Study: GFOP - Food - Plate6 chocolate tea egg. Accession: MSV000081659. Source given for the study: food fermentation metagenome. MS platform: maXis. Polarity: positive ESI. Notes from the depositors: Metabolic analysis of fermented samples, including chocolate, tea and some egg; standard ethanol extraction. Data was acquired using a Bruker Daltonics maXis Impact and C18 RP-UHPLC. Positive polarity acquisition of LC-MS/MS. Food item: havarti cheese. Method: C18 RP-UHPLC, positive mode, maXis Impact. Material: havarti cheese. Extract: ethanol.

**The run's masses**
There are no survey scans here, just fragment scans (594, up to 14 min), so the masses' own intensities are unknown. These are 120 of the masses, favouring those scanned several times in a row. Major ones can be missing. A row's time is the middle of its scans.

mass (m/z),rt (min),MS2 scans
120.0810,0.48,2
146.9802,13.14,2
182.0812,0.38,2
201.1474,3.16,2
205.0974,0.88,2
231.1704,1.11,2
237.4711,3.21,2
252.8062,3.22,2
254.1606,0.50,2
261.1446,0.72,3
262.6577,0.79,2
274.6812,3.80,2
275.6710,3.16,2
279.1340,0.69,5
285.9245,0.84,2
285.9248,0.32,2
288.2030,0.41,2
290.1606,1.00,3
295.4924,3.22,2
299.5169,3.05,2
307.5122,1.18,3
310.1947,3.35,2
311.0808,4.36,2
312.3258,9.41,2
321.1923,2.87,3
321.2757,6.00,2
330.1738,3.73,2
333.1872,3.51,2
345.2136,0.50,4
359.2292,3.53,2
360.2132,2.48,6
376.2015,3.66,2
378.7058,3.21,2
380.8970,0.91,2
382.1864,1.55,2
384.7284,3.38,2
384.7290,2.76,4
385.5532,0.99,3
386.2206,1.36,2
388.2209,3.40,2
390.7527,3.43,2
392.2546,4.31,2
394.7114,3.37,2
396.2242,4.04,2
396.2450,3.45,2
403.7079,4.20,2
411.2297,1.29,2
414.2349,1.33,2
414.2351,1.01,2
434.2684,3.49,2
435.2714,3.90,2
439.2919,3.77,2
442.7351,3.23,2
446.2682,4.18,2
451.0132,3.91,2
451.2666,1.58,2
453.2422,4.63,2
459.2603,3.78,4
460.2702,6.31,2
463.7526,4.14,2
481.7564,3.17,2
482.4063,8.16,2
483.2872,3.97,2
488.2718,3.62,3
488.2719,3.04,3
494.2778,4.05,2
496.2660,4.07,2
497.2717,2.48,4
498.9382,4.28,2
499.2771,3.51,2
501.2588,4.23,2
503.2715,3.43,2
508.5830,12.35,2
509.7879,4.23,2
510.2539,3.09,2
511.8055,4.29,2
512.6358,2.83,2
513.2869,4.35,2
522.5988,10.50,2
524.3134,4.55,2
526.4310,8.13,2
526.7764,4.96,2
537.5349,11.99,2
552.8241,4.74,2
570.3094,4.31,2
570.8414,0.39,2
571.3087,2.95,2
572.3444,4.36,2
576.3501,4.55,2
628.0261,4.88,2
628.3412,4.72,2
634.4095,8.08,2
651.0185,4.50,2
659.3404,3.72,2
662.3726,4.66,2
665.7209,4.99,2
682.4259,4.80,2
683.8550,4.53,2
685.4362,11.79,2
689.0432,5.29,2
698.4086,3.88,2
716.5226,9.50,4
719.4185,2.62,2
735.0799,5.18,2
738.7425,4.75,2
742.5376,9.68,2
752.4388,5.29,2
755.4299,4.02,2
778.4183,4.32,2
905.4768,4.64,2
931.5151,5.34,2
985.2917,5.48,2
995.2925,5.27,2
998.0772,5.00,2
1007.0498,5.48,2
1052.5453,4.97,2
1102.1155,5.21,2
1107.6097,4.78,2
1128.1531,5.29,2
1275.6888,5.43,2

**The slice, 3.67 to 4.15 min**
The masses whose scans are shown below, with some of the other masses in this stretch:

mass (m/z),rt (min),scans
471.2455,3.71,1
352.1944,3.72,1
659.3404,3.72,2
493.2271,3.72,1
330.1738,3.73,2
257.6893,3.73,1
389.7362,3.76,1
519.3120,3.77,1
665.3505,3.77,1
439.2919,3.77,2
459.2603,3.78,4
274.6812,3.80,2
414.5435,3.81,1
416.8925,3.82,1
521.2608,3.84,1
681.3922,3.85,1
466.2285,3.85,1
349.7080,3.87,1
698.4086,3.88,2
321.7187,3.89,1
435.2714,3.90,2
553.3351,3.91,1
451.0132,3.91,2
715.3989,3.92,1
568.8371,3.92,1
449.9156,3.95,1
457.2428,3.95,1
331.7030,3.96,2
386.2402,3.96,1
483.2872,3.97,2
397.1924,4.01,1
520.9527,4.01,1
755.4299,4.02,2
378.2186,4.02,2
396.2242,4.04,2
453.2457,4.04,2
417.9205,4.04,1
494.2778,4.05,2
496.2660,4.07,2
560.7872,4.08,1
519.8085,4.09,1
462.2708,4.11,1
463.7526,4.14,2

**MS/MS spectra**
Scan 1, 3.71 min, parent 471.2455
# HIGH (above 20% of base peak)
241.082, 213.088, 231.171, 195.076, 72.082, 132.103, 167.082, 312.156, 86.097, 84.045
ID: Ion formula C21H35N4O8+; adduct and structure open. Another ion of the same compound would help confirm this.
Peak assignments: 84.045 = C4H6NO+; 86.097 = C5H12N+; 132.103 = C6H14NO2+; 167.082 = C8H11N2O2+; 195.076 = C9H11N2O3+; 213.088 = C9H13N2O4+; 231.171 = C11H23N2O3+; 241.082 = C10H13N2O5+; 312.156 = C14H22N3O5+

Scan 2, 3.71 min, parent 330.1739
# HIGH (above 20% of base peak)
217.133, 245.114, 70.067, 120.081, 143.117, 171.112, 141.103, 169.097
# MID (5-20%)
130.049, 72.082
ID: Fragments with one fitting formula: 141.103 C7H13N2O+, 130.049 C5H8NO3+, 120.081 C8H10N+. Possible markers: 120.081 (phenylalanine immonium). Formula: undetermined. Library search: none.

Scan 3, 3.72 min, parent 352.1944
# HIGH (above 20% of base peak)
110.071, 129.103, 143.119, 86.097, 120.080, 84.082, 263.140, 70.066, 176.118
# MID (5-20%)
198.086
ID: Fragments with one fitting formula: 143.119 C7H15N2O+, 129.103 C6H13N2O+, 110.071 C5H8N3+, 86.097 C5H12N+. Possible markers: 110.071 (histidine immonium), 86.097 (leucine or isoleucine immonium). Formula: undetermined. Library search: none.

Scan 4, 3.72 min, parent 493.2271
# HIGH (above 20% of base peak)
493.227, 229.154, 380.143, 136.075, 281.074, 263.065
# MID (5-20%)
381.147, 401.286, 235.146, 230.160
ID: Best ion formula, uncertain: C21H34N4NaO8+.
Peak assignments: 136.075 = C8H10NO+; 229.154 = C11H21N2O3+; 263.065 = C10H12N2NaO5+; 380.143 = C15H23N3NaO7+; 493.227 = C21H34N4NaO8+ (precursor)

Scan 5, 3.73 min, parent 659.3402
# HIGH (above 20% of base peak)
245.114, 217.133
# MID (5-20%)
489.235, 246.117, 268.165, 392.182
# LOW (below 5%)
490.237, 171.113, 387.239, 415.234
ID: Likely CC(NC(=O)C(N)C(C)C)C(=O)N1CCCC1C(=O)NC(Cc1ccccc1)C(=O)N1CCCC1C(=O)NC(CCC(=O)O)C(=O)O or a close isomer (C32H46N6O9, [M+H]+). Class: Carboxylic acids and derivatives.
Peak assignments: 171.113 = C8H15N2O2+; 217.133 = C13H17N2O+; 268.165 = C13H22N3O3+; 392.182 = C19H26N3O6+; 489.235 = C24H33N4O7+

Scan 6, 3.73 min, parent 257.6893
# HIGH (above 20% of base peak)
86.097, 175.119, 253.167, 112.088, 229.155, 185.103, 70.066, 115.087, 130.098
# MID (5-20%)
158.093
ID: Formula: undetermined. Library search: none.

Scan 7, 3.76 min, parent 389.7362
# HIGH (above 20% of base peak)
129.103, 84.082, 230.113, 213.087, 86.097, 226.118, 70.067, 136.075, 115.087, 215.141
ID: Fragments with one fitting formula: 129.103 C6H13N2O+, 115.087 C5H11N2O+, 86.097 C5H12N+. Possible markers: 86.097 (leucine or isoleucine immonium). Formula: undetermined. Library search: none.

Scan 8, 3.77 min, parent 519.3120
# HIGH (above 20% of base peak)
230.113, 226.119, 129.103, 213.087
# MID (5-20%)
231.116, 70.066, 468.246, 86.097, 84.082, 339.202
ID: Fragments with one fitting formula: 129.103 C6H13N2O+. Formula: undetermined. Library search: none.

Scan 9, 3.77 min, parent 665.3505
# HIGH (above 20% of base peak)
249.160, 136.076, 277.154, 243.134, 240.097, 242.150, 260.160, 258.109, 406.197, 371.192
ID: C31H49N6O10+; most likely C31H48N6O10 as [M+H]+. No structure assigned. Class: Carboxylic acids and derivatives.
Ranked candidates for C31H48N6O10 [M+H]+: CC(C)CC(NC(=O)C(CCC(N)=O)NC(=O)C(CCC(=O)O)NC(=O)C(CC(C)C)NC(=O)C(N)Cc1ccc(O)cc1)C(=O)O (in silico) (0.07); CCC(C)C(NC(=O)C(CCC(N)=O)NC(=O)C(CCC(=O)O)NC(=O)C(CC(C)C)NC(=O)C(N)Cc1ccc(O)cc1)C(=O)O (in silico) (0.04); CCC(C)C(NC(=O)C(N)Cc1ccc(O)cc1)C(=O)NC(CCC(=O)O)C(=O)NC(CCC(N)=O)C(=O)NC(CC(C)C)C(=O)O (in silico) (0.03); something else (0.86)
Peak assignments: 136.076 = C8H10NO+; 240.097 = C10H14N3O4+; 242.150 = C11H20N3O3+; 243.134 = C11H19N2O4+; 249.160 = C14H21N2O2+; 258.109 = C10H16N3O5+; 260.160 = C11H22N3O4+; 277.154 = C15H21N2O3+; 406.197 = C20H28N3O6+

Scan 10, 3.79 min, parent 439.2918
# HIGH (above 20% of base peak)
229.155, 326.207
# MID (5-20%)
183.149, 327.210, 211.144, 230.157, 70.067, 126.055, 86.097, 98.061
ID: C22H39N4O5+; most likely C22H38N4O5 as [M+H]+. No structure assigned. Class: Polypeptides.
Ranked candidates for C22H38N4O5 [M+H]+: CC(C)CC(N)C(=O)N1CCCC1C(=O)N1CCCC1C(=O)NC(CC(C)C)C(=O)O (0.09); CCC(C)C(N)C(=O)N1CCCC1C(=O)N1CCCC1C(=O)NC(CC(C)C)C(=O)O (in silico) (0.07); CCC(C)C(NC(=O)C1CCCN1C(=O)C1CCCN1C(=O)C(N)CC(C)C)C(=O)O (in silico) (0.04); CCC(C)C(N)C(=O)N1CCCC1C(=O)N1CCCC1C(=O)NC(C(=O)O)C(C)CC (in silico) (0.04); something else (0.76)
Peak assignments: 86.097 = C5H12N+; 98.061 = C5H8NO+; 126.055 = C6H8NO2+; 183.149 = C10H19N2O+; 211.144 = C11H19N2O2+; 229.155 = C11H21N2O3+; 326.207 = C16H28N3O4+

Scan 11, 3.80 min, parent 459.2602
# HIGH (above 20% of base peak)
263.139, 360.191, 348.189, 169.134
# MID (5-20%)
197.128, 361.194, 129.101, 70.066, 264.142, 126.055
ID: C24H35N4O5+; most likely C24H34N4O5 as [M+H]+. No structure assigned. Class: Polypeptides.
Ranked candidates for C24H34N4O5 [M+H]+: CC(C)C(N)C(=O)N1CCCC1C(=O)N1CCCC1C(=O)NC(Cc1ccccc1)C(=O)O (in silico) (0.22); something else (0.78)
Peak assignments: 126.055 = C6H8NO2+; 129.101 = C6H13N2O+; 169.134 = C9H17N2O+; 197.128 = C10H17N2O2+; 263.139 = C14H19N2O3+; 360.191 = C19H26N3O4+

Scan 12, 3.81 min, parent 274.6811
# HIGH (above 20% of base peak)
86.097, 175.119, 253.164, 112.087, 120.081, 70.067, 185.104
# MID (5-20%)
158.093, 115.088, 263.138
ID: Formula: undetermined. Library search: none.

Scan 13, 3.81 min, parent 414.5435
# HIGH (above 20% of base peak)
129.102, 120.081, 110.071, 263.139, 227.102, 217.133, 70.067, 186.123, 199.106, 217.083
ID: Fragments with one fitting formula: 120.081 C8H10N+, 110.071 C5H8N3+. Possible markers: 120.081 (phenylalanine immonium), 110.071 (histidine immonium). Formula: undetermined. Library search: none.

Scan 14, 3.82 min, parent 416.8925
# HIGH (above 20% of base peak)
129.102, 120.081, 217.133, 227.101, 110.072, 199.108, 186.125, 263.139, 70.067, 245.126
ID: Fragments with one fitting formula: 129.102 C6H13N2O+, 120.081 C8H10N+. Possible markers: 120.081 (phenylalanine immonium). Formula: undetermined. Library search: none.

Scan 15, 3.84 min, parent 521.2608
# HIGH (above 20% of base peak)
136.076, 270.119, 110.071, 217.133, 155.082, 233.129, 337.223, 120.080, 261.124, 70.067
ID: Fragments with one fitting formula: 155.082 C7H11N2O2+, 136.076 C8H10NO+, 120.080 C8H10N+, 110.071 C5H8N3+. Possible markers: 136.076 (tyrosine immonium), 120.080 (phenylalanine immonium), 110.071 (histidine immonium). Formula: undetermined. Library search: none.

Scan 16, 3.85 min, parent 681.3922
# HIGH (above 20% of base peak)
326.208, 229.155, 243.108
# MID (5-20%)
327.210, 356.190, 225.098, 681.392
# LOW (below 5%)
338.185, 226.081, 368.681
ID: [M+H]+ of C31H52N8O9; a weak lead is CCC(C)C(NC(=O)C(CC(N)=O)NC(=O)C(N)CCC(N)=O)C(=O)N1CCCC1C(=O)N1CCCC1C(=O)NC(CC(C)C)C(=O)O or something close to it. Class: Polypeptides.
Ranked candidates for C31H52N8O9 [M+H]+: CCC(C)C(NC(=O)C(CC(N)=O)NC(=O)C(N)CCC(N)=O)C(=O)N1CCCC1C(=O)N1CCCC1C(=O)NC(CC(C)C)C(=O)O (0.15); something else (0.85)
Peak assignments: 225.098 = C9H13N4O3+; 229.155 = C11H21N2O3+; 681.392 = C31H53N8O9+ (precursor)

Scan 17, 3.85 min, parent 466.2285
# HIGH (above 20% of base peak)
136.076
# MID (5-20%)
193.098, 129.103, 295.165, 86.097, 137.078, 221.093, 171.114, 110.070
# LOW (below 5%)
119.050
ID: Fragments with one fitting formula: 136.076 C8H10NO+, 129.103 C6H13N2O+, 86.097 C5H12N+. Possible markers: 136.076 (tyrosine immonium). Formula: undetermined. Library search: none.

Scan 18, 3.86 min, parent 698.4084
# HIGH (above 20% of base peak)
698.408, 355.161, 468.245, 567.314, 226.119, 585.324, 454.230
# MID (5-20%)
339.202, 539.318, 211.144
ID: C32H56N7O10+; most likely C32H55N7O10 as [M+H]+. No structure assigned. Class: Carboxylic acids and derivatives.
Peak assignments: 211.144 = C11H19N2O2+; 226.119 = C10H16N3O3+; 454.230 = C20H32N5O7+; 468.245 = C21H34N5O7+; 539.318 = C25H43N6O7+; 567.314 = C26H43N6O8+; 585.324 = C26H45N6O9+; 698.408 = C32H56N7O10+ (precursor)

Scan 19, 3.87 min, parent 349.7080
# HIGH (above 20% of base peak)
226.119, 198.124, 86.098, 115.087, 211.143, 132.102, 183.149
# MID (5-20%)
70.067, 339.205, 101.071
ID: Fragments with one fitting formula: 132.102 C6H14NO2+, 115.087 C5H11N2O+, 101.071 C4H9N2O+. Formula: undetermined. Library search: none.

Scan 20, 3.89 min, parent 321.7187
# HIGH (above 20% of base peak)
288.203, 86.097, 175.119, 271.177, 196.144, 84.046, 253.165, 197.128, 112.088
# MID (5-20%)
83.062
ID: Formula: undetermined. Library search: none.

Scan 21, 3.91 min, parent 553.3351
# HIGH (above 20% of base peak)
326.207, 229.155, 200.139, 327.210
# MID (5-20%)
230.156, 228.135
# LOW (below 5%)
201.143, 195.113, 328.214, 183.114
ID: [M+H]+ of C26H44N6O7; a weak lead is CCC(C)C(NC(=O)C(N)CC(N)=O)C(=O)N1CCCC1C(=O)N1CCCC1C(=O)NC(CC(C)C)C(=O)O or something close to it.
Peak assignments: 200.139 = C9H18N3O2+; 228.135 = C10H18N3O3+; 229.155 = C11H21N2O3+; 326.207 = C16H28N3O4+

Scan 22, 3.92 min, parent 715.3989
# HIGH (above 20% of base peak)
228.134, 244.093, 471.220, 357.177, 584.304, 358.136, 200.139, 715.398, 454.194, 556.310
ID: C31H55N8O11+; most likely C31H54N8O11 as [M+H]+. No structure assigned.
Peak assignments: 200.139 = C9H18N3O2+; 228.134 = C10H18N3O3+; 244.093 = C9H14N3O5+; 454.194 = C19H28N5O8+; 471.220 = C19H31N6O8+; 715.398 = C31H55N8O11+ (precursor)

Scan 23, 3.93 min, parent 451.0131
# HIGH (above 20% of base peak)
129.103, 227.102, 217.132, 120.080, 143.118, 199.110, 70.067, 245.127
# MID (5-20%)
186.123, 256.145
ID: Fragments with one fitting formula: 143.118 C7H15N2O+, 129.103 C6H13N2O+, 120.080 C8H10N+. Possible markers: 120.080 (phenylalanine immonium). Formula: undetermined. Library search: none.

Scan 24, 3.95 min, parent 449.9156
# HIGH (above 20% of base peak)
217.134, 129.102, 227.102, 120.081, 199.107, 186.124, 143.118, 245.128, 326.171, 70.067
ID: Fragments with one fitting formula: 143.118 C7H15N2O+, 129.102 C6H13N2O+, 120.081 C8H10N+. Possible markers: 120.081 (phenylalanine immonium). Formula: undetermined. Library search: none.

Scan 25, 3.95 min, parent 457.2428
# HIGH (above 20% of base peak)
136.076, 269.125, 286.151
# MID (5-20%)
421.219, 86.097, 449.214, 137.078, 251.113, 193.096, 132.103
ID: Fragments with one fitting formula: 136.076 C8H10NO+, 132.103 C6H14NO2+. Possible markers: 136.076 (tyrosine immonium). Formula: undetermined. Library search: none.

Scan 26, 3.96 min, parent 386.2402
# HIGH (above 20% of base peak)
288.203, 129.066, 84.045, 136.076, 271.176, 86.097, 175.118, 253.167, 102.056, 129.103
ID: Fragments with one fitting formula: 136.076 C8H10NO+, 129.103 C6H13N2O+, 129.066 C5H9N2O2+, 84.045 C4H6NO+. Possible markers: 136.076 (tyrosine immonium), 84.045 (glutamate or glutamine fragment). Candidate ion formulas, none certain: C17H32N5O5+, score 0.15. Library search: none.

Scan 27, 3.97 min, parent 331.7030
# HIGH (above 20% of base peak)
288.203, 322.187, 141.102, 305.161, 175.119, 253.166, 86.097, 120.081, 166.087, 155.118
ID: Fragments with one fitting formula: 120.081 C8H10N+. Possible markers: 120.081 (phenylalanine immonium). Formula: undetermined. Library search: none.

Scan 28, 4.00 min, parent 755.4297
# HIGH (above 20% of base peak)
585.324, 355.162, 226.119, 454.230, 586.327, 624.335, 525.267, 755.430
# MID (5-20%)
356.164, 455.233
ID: C34H59N8O11+; most likely C34H58N8O11 as [M+H]+. No structure assigned.
Peak assignments: 226.119 = C10H16N3O3+; 525.267 = C23H37N6O8+; 585.324 = C26H45N6O9+; 624.335 = C28H46N7O9+; 755.430 = C34H59N8O11+ (precursor)

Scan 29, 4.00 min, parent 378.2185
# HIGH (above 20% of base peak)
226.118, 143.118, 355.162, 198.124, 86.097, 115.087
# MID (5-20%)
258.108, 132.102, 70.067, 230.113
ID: Fragments with one fitting formula: 143.118 C7H15N2O+, 132.102 C6H14NO2+, 115.087 C5H11N2O+. Formula: undetermined. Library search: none.

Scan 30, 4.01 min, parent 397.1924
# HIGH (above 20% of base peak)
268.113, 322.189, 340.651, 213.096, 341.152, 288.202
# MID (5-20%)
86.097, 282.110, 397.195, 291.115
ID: Formula: undetermined. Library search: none.

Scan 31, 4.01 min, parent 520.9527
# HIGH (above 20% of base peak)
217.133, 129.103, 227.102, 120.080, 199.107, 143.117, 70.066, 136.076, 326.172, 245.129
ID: Fragments with one fitting formula: 136.076 C8H10NO+, 129.103 C6H13N2O+, 70.066 C4H8N+. Possible markers: 136.076 (tyrosine immonium), 70.066 (proline immonium). Formula: undetermined. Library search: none.

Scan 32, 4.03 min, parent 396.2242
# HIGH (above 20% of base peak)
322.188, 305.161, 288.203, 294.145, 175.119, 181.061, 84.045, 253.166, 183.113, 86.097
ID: Losses from the precursor: C3H9NO2 to 305.161. Formula: undetermined. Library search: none.

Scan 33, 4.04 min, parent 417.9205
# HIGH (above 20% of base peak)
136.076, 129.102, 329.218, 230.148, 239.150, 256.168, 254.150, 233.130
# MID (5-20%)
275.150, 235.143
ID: Fragments with one fitting formula: 136.076 C8H10NO+, 129.102 C6H13N2O+. Possible markers: 136.076 (tyrosine immonium). Formula: undetermined. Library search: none.

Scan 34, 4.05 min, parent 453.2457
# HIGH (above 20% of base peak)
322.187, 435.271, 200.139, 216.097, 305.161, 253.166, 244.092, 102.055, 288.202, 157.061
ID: Fragments with one fitting formula: 157.061 C6H9N2O3+, 102.055 C4H8NO2+. Formula: undetermined. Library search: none.

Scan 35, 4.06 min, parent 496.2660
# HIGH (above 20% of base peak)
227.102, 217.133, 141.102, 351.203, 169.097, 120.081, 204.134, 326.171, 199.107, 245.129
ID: Fragments with one fitting formula: 120.081 C8H10N+. Possible markers: 120.081 (phenylalanine immonium). Candidate ion formulas, none certain: C24H38N3O8+, score 0.33. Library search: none.

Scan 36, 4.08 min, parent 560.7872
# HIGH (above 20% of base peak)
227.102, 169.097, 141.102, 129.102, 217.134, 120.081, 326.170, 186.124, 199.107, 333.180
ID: Fragments with one fitting formula: 141.102 C7H13N2O+, 120.081 C8H10N+. Possible markers: 120.081 (phenylalanine immonium). Formula: undetermined. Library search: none.

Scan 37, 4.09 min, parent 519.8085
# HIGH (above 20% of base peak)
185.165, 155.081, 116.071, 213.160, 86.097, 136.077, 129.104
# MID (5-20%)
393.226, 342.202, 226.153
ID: Fragments with one fitting formula: 116.071 C5H10NO2+, 86.097 C5H12N+. Possible markers: 86.097 (leucine or isoleucine immonium). Formula: undetermined. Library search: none.

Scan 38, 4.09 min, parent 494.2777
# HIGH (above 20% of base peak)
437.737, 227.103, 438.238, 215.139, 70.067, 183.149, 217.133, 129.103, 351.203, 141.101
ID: Formula: undetermined. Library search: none.

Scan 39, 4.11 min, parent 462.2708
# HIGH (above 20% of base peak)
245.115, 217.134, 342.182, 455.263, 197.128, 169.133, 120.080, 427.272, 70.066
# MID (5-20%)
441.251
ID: Fragments with one fitting formula: 120.080 C8H10N+. Possible markers: 120.080 (phenylalanine immonium). Formula: undetermined. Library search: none.

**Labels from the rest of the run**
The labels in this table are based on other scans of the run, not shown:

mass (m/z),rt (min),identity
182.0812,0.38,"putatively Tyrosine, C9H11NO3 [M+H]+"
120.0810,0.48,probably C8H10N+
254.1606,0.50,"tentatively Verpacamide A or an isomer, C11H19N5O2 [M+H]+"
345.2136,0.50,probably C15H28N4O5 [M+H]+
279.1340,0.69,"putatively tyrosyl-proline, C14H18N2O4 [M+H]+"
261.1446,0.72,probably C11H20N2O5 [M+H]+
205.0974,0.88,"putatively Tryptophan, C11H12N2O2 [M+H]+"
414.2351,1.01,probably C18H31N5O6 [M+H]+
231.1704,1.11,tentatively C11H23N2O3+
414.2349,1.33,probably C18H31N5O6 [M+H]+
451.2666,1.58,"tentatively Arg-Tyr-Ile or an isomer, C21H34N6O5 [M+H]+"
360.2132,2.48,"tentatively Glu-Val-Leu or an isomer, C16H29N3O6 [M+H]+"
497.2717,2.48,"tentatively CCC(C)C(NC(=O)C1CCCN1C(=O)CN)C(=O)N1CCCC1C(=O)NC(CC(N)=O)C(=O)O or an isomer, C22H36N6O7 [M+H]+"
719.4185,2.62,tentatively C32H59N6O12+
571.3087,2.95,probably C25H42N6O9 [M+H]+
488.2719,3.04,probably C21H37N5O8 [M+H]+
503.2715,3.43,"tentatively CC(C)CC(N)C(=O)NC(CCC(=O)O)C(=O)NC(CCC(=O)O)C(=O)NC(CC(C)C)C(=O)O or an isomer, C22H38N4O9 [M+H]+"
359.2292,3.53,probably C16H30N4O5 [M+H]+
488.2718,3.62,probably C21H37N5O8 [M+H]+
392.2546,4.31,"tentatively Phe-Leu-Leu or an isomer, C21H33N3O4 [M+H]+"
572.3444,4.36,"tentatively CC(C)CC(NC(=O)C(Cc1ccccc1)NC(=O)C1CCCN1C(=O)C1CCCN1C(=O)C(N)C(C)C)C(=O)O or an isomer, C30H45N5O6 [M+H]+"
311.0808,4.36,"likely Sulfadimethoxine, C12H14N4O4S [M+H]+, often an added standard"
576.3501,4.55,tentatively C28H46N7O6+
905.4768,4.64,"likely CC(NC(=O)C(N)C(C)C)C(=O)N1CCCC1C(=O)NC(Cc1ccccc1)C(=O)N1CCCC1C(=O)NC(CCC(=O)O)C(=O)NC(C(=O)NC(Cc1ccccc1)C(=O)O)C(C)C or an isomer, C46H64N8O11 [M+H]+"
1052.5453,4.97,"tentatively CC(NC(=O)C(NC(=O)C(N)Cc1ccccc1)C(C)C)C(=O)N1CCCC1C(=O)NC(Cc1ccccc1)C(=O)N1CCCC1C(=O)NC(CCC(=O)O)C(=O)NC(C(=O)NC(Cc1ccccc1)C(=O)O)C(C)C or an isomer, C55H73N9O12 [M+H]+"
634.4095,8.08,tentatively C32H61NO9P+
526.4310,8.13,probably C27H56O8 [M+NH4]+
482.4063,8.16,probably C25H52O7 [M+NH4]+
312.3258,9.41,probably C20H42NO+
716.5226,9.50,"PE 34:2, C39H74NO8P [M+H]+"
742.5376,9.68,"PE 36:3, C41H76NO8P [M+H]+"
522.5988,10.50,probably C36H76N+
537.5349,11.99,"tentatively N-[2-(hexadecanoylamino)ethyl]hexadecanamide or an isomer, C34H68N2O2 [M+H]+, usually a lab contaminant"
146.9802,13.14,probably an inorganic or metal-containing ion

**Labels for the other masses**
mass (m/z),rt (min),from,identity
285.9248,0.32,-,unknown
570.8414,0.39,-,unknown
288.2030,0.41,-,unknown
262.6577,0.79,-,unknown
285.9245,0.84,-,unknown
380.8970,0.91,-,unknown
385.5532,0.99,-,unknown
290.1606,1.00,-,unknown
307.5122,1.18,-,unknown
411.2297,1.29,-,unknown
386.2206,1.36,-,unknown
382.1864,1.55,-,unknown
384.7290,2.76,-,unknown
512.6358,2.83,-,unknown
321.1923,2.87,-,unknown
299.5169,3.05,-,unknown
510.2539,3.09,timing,probably [M+Na]+ of the molecule that gives 488.2719 (C21H37N5O8)
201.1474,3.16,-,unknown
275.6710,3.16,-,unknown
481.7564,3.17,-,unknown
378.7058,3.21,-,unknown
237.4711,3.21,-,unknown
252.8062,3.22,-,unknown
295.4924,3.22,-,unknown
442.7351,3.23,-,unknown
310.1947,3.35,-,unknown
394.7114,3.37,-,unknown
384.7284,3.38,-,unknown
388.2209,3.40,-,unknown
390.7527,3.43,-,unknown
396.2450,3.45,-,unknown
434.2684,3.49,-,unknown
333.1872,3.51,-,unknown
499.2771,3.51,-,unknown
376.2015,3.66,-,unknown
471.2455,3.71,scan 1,probably C21H35N4O8+
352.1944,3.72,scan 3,unknown
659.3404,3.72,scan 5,"likely CC(NC(=O)C(N)C(C)C)C(=O)N1CCCC1C(=O)NC(Cc1ccccc1)C(=O)N1CCCC1C(=O)NC(CCC(=O)O)C(=O)O or an isomer, C32H46N6O9 [M+H]+"
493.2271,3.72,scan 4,tentatively C21H34N4NaO8+
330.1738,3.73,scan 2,unknown
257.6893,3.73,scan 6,unknown
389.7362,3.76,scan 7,unknown
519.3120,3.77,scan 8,unknown
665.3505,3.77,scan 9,probably C31H48N6O10 [M+H]+
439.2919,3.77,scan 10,probably C22H38N4O5 [M+H]+
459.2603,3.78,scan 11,probably C24H34N4O5 [M+H]+
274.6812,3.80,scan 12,unknown
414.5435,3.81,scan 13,unknown
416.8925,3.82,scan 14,unknown
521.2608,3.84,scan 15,unknown
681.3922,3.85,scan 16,"tentatively CCC(C)C(NC(=O)C(CC(N)=O)NC(=O)C(N)CCC(N)=O)C(=O)N1CCCC1C(=O)N1CCCC1C(=O)NC(CC(C)C)C(=O)O or an isomer, C31H52N8O9 [M+H]+"
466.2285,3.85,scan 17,unknown
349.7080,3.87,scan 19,unknown
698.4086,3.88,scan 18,probably C32H55N7O10 [M+H]+
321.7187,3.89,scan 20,unknown
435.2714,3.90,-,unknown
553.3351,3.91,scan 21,"tentatively CCC(C)C(NC(=O)C(N)CC(N)=O)C(=O)N1CCCC1C(=O)N1CCCC1C(=O)NC(CC(C)C)C(=O)O or an isomer, C26H44N6O7 [M+H]+"
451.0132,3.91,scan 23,unknown
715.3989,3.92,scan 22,probably C31H54N8O11 [M+H]+
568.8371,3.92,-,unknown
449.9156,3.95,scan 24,unknown
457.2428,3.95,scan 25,unknown
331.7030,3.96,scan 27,unknown
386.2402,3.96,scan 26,unknown
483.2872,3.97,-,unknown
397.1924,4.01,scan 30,unknown
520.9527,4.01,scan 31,unknown
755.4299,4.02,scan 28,probably C34H58N8O11 [M+H]+
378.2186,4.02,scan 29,unknown
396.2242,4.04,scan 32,unknown
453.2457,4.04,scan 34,unknown
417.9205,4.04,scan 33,unknown
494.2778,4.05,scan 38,unknown
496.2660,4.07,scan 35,unknown
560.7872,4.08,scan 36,unknown
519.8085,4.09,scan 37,unknown
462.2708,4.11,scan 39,unknown
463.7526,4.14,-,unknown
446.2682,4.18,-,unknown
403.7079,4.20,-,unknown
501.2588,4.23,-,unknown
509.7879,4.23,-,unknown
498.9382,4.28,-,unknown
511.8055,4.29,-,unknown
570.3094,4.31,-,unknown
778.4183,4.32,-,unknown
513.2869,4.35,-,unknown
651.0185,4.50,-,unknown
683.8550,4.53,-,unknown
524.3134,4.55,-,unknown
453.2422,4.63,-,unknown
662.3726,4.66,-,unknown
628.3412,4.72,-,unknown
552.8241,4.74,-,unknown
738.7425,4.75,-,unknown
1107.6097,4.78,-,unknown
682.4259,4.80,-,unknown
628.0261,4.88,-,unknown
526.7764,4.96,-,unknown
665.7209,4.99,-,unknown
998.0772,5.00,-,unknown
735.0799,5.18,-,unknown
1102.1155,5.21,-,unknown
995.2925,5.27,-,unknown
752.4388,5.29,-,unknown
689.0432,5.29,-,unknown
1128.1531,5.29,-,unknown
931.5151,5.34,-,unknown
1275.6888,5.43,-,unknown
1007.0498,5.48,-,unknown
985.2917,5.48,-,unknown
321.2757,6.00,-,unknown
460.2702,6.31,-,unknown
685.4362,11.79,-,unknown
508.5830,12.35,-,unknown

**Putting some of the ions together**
- At 3.04 min, 2 masses probably come from one molecule, C21H37N5O8: 488.2719 [M+H]+ and 510.2539 [M+Na]+.